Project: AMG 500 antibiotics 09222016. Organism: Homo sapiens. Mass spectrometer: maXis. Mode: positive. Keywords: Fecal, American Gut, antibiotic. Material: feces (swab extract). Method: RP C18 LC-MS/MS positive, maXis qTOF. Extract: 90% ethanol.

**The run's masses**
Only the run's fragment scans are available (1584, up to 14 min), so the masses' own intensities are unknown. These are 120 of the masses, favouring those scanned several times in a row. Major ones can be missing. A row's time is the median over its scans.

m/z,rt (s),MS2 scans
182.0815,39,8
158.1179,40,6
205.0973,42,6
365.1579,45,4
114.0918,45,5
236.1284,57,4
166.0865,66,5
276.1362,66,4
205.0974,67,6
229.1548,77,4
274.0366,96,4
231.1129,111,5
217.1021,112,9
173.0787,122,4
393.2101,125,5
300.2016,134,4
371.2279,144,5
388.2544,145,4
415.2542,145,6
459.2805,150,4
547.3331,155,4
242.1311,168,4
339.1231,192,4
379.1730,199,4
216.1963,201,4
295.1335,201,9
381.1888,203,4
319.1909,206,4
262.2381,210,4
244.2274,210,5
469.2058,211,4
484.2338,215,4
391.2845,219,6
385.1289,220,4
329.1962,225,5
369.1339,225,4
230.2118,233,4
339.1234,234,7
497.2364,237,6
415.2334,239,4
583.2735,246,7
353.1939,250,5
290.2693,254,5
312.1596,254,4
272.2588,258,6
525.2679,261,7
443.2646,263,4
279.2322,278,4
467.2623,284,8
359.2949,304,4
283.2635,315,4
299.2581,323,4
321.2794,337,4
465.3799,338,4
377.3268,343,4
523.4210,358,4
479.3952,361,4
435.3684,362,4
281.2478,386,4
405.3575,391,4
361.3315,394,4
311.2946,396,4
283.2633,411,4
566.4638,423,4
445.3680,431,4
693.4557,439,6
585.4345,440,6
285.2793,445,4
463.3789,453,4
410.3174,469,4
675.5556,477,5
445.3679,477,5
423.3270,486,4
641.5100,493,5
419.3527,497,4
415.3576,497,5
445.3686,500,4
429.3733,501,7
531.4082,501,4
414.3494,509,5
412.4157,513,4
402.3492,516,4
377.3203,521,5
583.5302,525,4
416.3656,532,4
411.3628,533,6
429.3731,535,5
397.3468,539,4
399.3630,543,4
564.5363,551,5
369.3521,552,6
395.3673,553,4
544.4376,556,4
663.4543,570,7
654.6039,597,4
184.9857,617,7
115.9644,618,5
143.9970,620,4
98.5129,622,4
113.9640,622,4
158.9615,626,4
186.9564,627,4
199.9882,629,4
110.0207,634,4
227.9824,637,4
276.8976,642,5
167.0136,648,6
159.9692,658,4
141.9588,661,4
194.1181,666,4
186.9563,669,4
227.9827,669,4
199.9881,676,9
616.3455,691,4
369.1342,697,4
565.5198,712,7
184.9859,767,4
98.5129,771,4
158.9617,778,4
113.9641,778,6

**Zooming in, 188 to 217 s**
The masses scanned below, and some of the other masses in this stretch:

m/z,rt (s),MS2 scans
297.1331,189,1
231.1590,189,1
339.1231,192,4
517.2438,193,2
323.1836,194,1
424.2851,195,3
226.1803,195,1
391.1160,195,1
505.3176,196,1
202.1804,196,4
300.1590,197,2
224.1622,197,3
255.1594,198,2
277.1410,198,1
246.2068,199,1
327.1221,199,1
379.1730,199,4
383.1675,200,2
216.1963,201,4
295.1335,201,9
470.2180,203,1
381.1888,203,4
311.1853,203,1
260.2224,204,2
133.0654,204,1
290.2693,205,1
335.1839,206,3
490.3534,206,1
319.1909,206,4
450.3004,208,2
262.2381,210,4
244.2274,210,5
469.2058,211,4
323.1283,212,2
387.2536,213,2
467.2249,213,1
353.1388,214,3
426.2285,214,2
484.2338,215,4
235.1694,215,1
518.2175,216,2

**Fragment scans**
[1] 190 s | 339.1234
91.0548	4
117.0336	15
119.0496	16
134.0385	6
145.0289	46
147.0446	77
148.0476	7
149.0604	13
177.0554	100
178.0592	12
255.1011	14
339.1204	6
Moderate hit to Demethoxycurcumin, COc1cc(C=CC(=O)CC(=O)C=Cc2ccc(O)cc2)ccc1O; C20H18O5 as [M+H]+. The formula is firmer than the structure. Belongs to Phenylpropanoids and polyketides / Diarylheptanoids.
Fragment ions:
- m/z 117.0336 C8H5O+
- m/z 119.0496 C8H7O+
- m/z 145.0289 C9H5O2+
- m/z 147.0446 C9H7O2+
- m/z 149.0604 C9H9O2+
- m/z 177.0554 C10H9O3+
- m/z 255.1011 C16H15O3+ loss of C4H4O2
- m/z 339.1204 C20H19O5+ (precursor)

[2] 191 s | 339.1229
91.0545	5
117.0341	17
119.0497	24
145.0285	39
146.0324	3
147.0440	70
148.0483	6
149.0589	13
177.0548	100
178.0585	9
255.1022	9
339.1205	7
Tentative: Demethoxycurcumin (C20H18O5, [M+H]+), COc1cc(C=CC(=O)CC(=O)C=Cc2ccc(O)cc2)ccc1O, or a close isomer. Compound class: Phenylpropanoids and polyketides > Diarylheptanoids.
Fragment ions:
- m/z 91.0545 C7H7+
- m/z 117.0341 C8H5O+
- m/z 119.0497 C8H7O+
- m/z 145.0285 C9H5O2+
- m/z 147.0440 C9H7O2+
- m/z 177.0548 C10H9O3+
- m/z 255.1022 C16H15O3+ loss of C4H4O2
- m/z 339.1205 C20H19O5+ (precursor)

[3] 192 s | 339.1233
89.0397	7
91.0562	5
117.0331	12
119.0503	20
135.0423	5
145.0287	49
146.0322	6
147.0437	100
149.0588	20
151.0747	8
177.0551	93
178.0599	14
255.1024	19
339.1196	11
Demethoxycurcumin, COc1cc(C=CC(=O)CC(=O)C=Cc2ccc(O)cc2)ccc1O or a close isomer (C20H18O5, [M+H]+). Confidence 0.98.
Possible structures for C20H18O5 [M+H]+ (probability):
- 0.46 Demethoxycurcumin, COc1cc(C=CC(=O)CC(=O)C=Cc2ccc(O)cc2)ccc1O
- 0.54 none of these
Fragment ions:
- m/z 89.0397 C7H5+
- m/z 117.0331 C8H5O+
- m/z 119.0503 C8H7O+
- m/z 145.0287 C9H5O2+
- m/z 147.0437 C9H7O2+
- m/z 151.0747 C9H11O2+
- m/z 177.0551 C10H9O3+
- m/z 255.1024 C16H15O3+ loss of C4H4O2
- m/z 339.1196 C20H19O5+ (precursor)

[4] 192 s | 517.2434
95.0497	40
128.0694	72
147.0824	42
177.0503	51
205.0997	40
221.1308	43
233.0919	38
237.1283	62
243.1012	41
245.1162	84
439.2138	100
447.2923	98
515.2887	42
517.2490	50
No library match. No confident formula. By mass alone: 95.0497 C6H7O+.

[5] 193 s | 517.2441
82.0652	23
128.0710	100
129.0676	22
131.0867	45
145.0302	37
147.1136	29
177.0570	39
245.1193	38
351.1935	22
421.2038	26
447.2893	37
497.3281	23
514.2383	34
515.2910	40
Best ion formula, uncertain: C28H37O9+. This scan alone may not settle the call. Much of the strong signal is not assigned to this ion.

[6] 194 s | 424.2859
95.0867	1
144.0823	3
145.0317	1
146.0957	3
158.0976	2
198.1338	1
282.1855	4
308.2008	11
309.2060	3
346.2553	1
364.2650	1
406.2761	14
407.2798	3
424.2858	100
Best ion formula, uncertain: C27H38NO3+. This scan alone may not settle the call.

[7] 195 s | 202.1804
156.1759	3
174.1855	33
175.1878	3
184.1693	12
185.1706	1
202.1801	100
Ion C11H24NO2+, likely [M+H]+ of C11H23NO2; structure open. Confidence 0.97.
Possible structures for C11H23NO2 [M+H]+ (probability):
- 0.18 CCCCCCCCN(C=O)CCO (in silico)
- 0.82 none of these
Fragment ions:
- m/z 156.1759 C10H22N+ loss of CH2O2
- m/z 174.1855 C10H24NO+ loss of CO
- m/z 184.1693 C11H22NO+ loss of H2O
- m/z 202.1801 C11H24NO2+ (precursor)

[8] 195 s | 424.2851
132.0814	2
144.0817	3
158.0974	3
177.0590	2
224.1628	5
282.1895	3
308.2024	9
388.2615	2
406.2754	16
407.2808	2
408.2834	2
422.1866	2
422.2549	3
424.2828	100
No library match. No confident formula. Neutral losses: H2O to 406.2754. By mass alone: 132.0814 C9H10N+.

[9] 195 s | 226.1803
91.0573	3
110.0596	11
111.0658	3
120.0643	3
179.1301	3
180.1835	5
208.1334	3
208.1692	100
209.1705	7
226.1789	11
Ion formula C13H24NO2+; adduct and structure open. This scan alone may not settle the call. Confidence 0.96.
Fragment ions:
- m/z 110.0596 C6H8NO+
- m/z 208.1692 C13H22NO+ loss of H2O
- m/z 226.1789 C13H24NO2+ (precursor)

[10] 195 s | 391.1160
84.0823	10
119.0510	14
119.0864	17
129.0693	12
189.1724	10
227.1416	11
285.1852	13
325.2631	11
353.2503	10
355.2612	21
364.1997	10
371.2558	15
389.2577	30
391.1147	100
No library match. No confident formula.

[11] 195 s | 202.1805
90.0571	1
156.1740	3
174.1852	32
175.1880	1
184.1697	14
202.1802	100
Ion formula C11H24NO2+; adduct and structure open. Confidence 1.00.
Fragment ions:
- m/z 156.1740 C10H22N+ loss of CH2O2
- m/z 174.1852 C10H24NO+ loss of CO
- m/z 184.1697 C11H22NO+ loss of H2O
- m/z 202.1802 C11H24NO2+ (precursor)

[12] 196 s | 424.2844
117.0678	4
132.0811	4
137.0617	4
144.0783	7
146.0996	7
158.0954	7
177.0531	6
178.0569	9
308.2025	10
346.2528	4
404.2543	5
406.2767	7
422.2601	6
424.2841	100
Best ion formula, uncertain: C27H38NO3+. This scan alone may not settle the call.

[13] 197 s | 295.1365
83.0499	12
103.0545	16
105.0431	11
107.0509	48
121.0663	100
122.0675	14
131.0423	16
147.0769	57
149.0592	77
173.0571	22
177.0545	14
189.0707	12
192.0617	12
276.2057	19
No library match. No confident formula. By mass alone: 147.0769 C5H11N2O3+, 103.0545 C8H7+.

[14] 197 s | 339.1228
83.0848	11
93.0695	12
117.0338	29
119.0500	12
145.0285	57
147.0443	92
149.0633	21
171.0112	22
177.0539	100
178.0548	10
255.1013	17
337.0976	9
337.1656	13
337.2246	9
Ion formula C20H19O5+; adduct and structure open. Confidence 1.00. Likely class: Diarylheptanoids.
Fragment ions:
- m/z 83.0848 C6H11+
- m/z 93.0695 C7H9+
- m/z 117.0338 C8H5O+
- m/z 119.0500 C8H7O+
- m/z 145.0285 C9H5O2+
- m/z 147.0443 C9H7O2+
- m/z 255.1013 C16H15O3+ loss of C4H4O2

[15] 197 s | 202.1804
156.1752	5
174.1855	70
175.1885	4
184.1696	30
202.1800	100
Ion formula C11H24NO2+; adduct and structure open. Confidence 1.00.
Fragment ions:
- m/z 156.1752 C10H22N+ loss of CH2O2
- m/z 174.1855 C10H24NO+ loss of CO
- m/z 184.1696 C11H22NO+ loss of H2O
- m/z 202.1800 C11H24NO2+ (precursor)

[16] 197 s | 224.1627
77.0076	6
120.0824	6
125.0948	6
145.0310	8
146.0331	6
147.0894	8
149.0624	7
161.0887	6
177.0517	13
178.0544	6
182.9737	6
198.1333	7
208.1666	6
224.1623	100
Appears at about the same time as scan 7, and the two masses fit one molecule, C11H23NO2, as [M+H]+ there and [M+Na]+ here. So this ion is probably C11H23NNaO2+.

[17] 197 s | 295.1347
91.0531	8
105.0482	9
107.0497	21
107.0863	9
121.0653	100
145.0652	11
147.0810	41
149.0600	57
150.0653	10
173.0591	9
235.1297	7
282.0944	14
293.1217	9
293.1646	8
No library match. No confident formula. By mass alone: 121.0653 C8H9O+, 107.0497 C7H7O+.

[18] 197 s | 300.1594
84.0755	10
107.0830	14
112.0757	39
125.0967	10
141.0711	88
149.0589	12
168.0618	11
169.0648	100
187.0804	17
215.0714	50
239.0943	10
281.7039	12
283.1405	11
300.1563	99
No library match. No confident formula. By mass alone: 125.0967 C8H13O+, 112.0757 C6H10NO+.

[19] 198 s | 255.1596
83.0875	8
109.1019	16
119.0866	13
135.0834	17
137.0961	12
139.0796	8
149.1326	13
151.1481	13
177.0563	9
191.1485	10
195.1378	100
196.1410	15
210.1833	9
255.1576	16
Best ion formula, uncertain: C14H23O4+. Confidence 0.53.
Fragment ions:
- m/z 109.1019 C8H13+
- m/z 119.0866 C9H11+
- m/z 137.0961 C9H13O+
- m/z 149.1326 C11H17+
- m/z 151.1481 C11H19+
- m/z 195.1378 C12H19O2+ loss of C2H4O2
- m/z 255.1576 C14H23O4+ (precursor)

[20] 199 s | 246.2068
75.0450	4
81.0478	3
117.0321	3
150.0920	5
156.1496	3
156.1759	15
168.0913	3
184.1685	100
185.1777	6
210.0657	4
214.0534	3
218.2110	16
Best ion formula, uncertain: C13H28NO3+. This ion alone may not settle the call.

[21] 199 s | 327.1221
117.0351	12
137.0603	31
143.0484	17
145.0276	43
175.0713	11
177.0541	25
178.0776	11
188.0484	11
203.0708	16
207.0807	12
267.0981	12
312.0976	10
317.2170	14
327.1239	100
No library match. No confident formula. By mass alone: 137.0603 C8H9O2+.

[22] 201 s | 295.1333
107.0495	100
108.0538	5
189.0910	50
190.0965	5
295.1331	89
Ion formula C19H19O3+; adduct and structure open. Confidence 0.97.
Fragment ions:
- m/z 107.0495 C7H7O+
- m/z 189.0910 C12H13O2+
- m/z 295.1331 C19H19O3+ (precursor)

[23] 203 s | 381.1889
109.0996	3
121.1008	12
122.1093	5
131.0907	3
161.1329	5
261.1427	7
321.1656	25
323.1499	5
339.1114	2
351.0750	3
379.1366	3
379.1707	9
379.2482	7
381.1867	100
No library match. No confident formula. By mass alone: 161.1329 C12H17+.

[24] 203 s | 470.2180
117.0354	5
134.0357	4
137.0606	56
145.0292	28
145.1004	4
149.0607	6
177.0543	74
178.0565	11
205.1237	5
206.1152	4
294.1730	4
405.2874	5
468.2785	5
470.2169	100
Best ion formula, uncertain: C26H32NO7+. Confidence 0.72.
Fragment ions:
- m/z 137.0606 C8H9O2+
- m/z 145.0292 C9H5O2+
- m/z 145.1004 C11H13+
- m/z 149.0607 C9H9O2+
- m/z 177.0543 C10H9O3+
- m/z 205.1237 C13H17O2+
- m/z 470.2169 C26H32NO7+ (precursor)

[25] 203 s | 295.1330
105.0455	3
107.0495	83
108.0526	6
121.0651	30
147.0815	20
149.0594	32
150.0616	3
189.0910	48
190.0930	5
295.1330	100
Ion C19H19O3+, likely [M+H]+ of C19H18O3; structure open. Confidence 0.75.
Possible structures (probability):
- 0.46 1,7-bis(4-hydroxyphenyl)hepta-4E-6E-dien-3-one, O=C(C=CC=Cc1ccc(O)cc1)CCc1ccc(O)cc1 as [M+H]+
- 0.07 Tetrahydrobisdemethoxydiferuloylmethane, O=C(CCc1ccc(O)cc1)CC(=O)CCc1ccc(O)cc1 as [M+H-H2O]+
- 0.03 7-(4-hydroxyphenyl)-1-phenylhept-1-ene-3,5-dione, O=C(C=Cc1ccccc1)CC(=O)CCc1ccc(O)cc1 as [M+H]+
- 0.44 none of these
Fragment ions:
- m/z 107.0495 C7H7O+
- m/z 121.0651 C8H9O+
- m/z 147.0815 C10H11O+
- m/z 149.0594 C9H9O2+
- m/z 189.0910 C12H13O2+
- m/z 295.1330 C19H19O3+ (precursor)

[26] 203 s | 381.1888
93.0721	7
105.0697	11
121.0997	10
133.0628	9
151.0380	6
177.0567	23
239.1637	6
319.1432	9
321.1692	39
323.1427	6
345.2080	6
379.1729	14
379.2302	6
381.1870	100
Best ion formula, uncertain: C18H30NaO7+.

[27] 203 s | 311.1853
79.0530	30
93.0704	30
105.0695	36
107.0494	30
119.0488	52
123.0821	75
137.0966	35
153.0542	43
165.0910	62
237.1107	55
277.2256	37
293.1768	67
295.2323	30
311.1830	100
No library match. No confident formula. By mass alone: 137.0966 C9H13O+, 107.0494 C7H7O+, 93.0704 C7H9+.

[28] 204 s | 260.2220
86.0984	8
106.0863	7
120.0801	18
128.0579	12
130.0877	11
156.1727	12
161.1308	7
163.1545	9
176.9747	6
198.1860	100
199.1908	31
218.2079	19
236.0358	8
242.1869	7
Ion C14H30NO3+, likely [M+H]+ of C14H29NO3; structure open. This scan alone may not settle the call. Confidence 0.75.
Possible structures for C14H29NO3 [M+H]+ (probability):
- 0.07 N-[2-(2-hydroxyethoxy)ethyl]decanamide, CCCCCCCCCC(=O)NCCOCCO
- 0.05 N-[2-(2-hydroxyethoxy)ethyl]-N-octylacetamide, CCCCCCCCN(CCOCCO)C(C)=O
- 0.03 N-[3-(2-hydroxyethoxy)propyl]nonanamide, CCCCCCCCC(=O)NCCCOCCO
- 0.85 none of these
Fragment ions:
- m/z 106.0863 C4H12NO2+
- m/z 120.0801 C8H10N+
- m/z 198.1860 C12H24NO+ loss of C2H6O2

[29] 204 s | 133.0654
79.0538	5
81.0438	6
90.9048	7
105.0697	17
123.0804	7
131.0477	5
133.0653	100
Ion C9H9O+, likely [M+H]+ of C9H8O; structure open.

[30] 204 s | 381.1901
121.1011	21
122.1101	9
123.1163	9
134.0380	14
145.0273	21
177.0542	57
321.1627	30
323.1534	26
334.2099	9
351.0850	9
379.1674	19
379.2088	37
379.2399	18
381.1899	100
Best ion formula, uncertain: C18H30NaO7+. This scan alone may not settle the call.

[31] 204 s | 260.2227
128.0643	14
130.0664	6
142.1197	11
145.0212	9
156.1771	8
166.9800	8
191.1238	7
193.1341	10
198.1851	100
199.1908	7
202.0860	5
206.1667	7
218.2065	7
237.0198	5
Ion C14H30NO3+, likely [M+H]+ of C14H29NO3; structure open. This scan alone may not settle the call. Confidence 0.70.
Possible structures for C14H29NO3 [M+H]+ (probability):
- 0.06 N-[2-(2-hydroxyethoxy)ethyl]decanamide, CCCCCCCCCC(=O)NCCOCCO
- 0.05 N-[2-(2-hydroxyethoxy)ethyl]-N-octylacetamide, CCCCCCCCN(CCOCCO)C(C)=O
- 0.03 N-[3-(2-hydroxyethoxy)propyl]nonanamide, CCCCCCCCC(=O)NCCCOCCO
- 0.86 none of these
Fragment ions:
- m/z 198.1851 C12H24NO+ loss of C2H6O2

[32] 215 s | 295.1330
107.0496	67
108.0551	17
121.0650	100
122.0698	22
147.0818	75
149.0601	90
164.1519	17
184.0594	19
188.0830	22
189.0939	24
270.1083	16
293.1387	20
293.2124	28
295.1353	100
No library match. No confident formula. By mass alone: 121.0650 C8H9O+, 107.0496 C7H7O+.

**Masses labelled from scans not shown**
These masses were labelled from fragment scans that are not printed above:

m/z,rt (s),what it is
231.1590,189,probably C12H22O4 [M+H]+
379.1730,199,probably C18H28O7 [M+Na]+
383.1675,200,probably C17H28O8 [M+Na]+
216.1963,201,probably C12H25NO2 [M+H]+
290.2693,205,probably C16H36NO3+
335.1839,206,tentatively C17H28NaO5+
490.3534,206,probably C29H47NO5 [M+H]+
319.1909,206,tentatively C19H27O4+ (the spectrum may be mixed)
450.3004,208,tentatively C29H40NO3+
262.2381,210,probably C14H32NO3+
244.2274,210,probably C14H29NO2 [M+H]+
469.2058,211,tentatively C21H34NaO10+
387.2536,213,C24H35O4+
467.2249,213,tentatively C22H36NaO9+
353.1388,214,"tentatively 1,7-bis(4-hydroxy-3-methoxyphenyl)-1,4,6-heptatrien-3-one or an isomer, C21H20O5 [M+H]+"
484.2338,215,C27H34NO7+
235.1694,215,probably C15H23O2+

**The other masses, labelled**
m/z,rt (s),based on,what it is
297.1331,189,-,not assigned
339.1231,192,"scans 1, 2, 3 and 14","Demethoxycurcumin or an isomer, C20H18O5 [M+H]+"
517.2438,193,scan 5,tentatively C28H37O9+ (the spectrum may be mixed)
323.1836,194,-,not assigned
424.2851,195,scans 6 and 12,tentatively C27H38NO3+
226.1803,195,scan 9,probably C13H24NO2+
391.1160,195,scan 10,not assigned
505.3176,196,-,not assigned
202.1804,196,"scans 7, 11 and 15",probably C11H23NO2 [M+H]+
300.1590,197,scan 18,not assigned
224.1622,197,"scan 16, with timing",probably [M+Na]+ of the molecule that gives 202.1804 (C11H23NO2)
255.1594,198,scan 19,tentatively C14H23O4+
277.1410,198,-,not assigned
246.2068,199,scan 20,tentatively C13H28NO3+
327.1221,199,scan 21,not assigned
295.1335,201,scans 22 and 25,probably C19H18O3 [M+H]+
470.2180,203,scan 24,tentatively C26H32NO7+
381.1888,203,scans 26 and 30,tentatively C18H30NaO7+
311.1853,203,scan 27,not assigned
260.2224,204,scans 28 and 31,probably C14H29NO3 [M+H]+
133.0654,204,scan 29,probably C9H8O [M+H]+
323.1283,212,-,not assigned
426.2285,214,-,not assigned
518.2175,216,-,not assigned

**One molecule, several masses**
- At 196 s, 2 masses probably come from one molecule, C11H23NO2: 202.1804 [M+H]+ and 224.1622 [M+Na]+.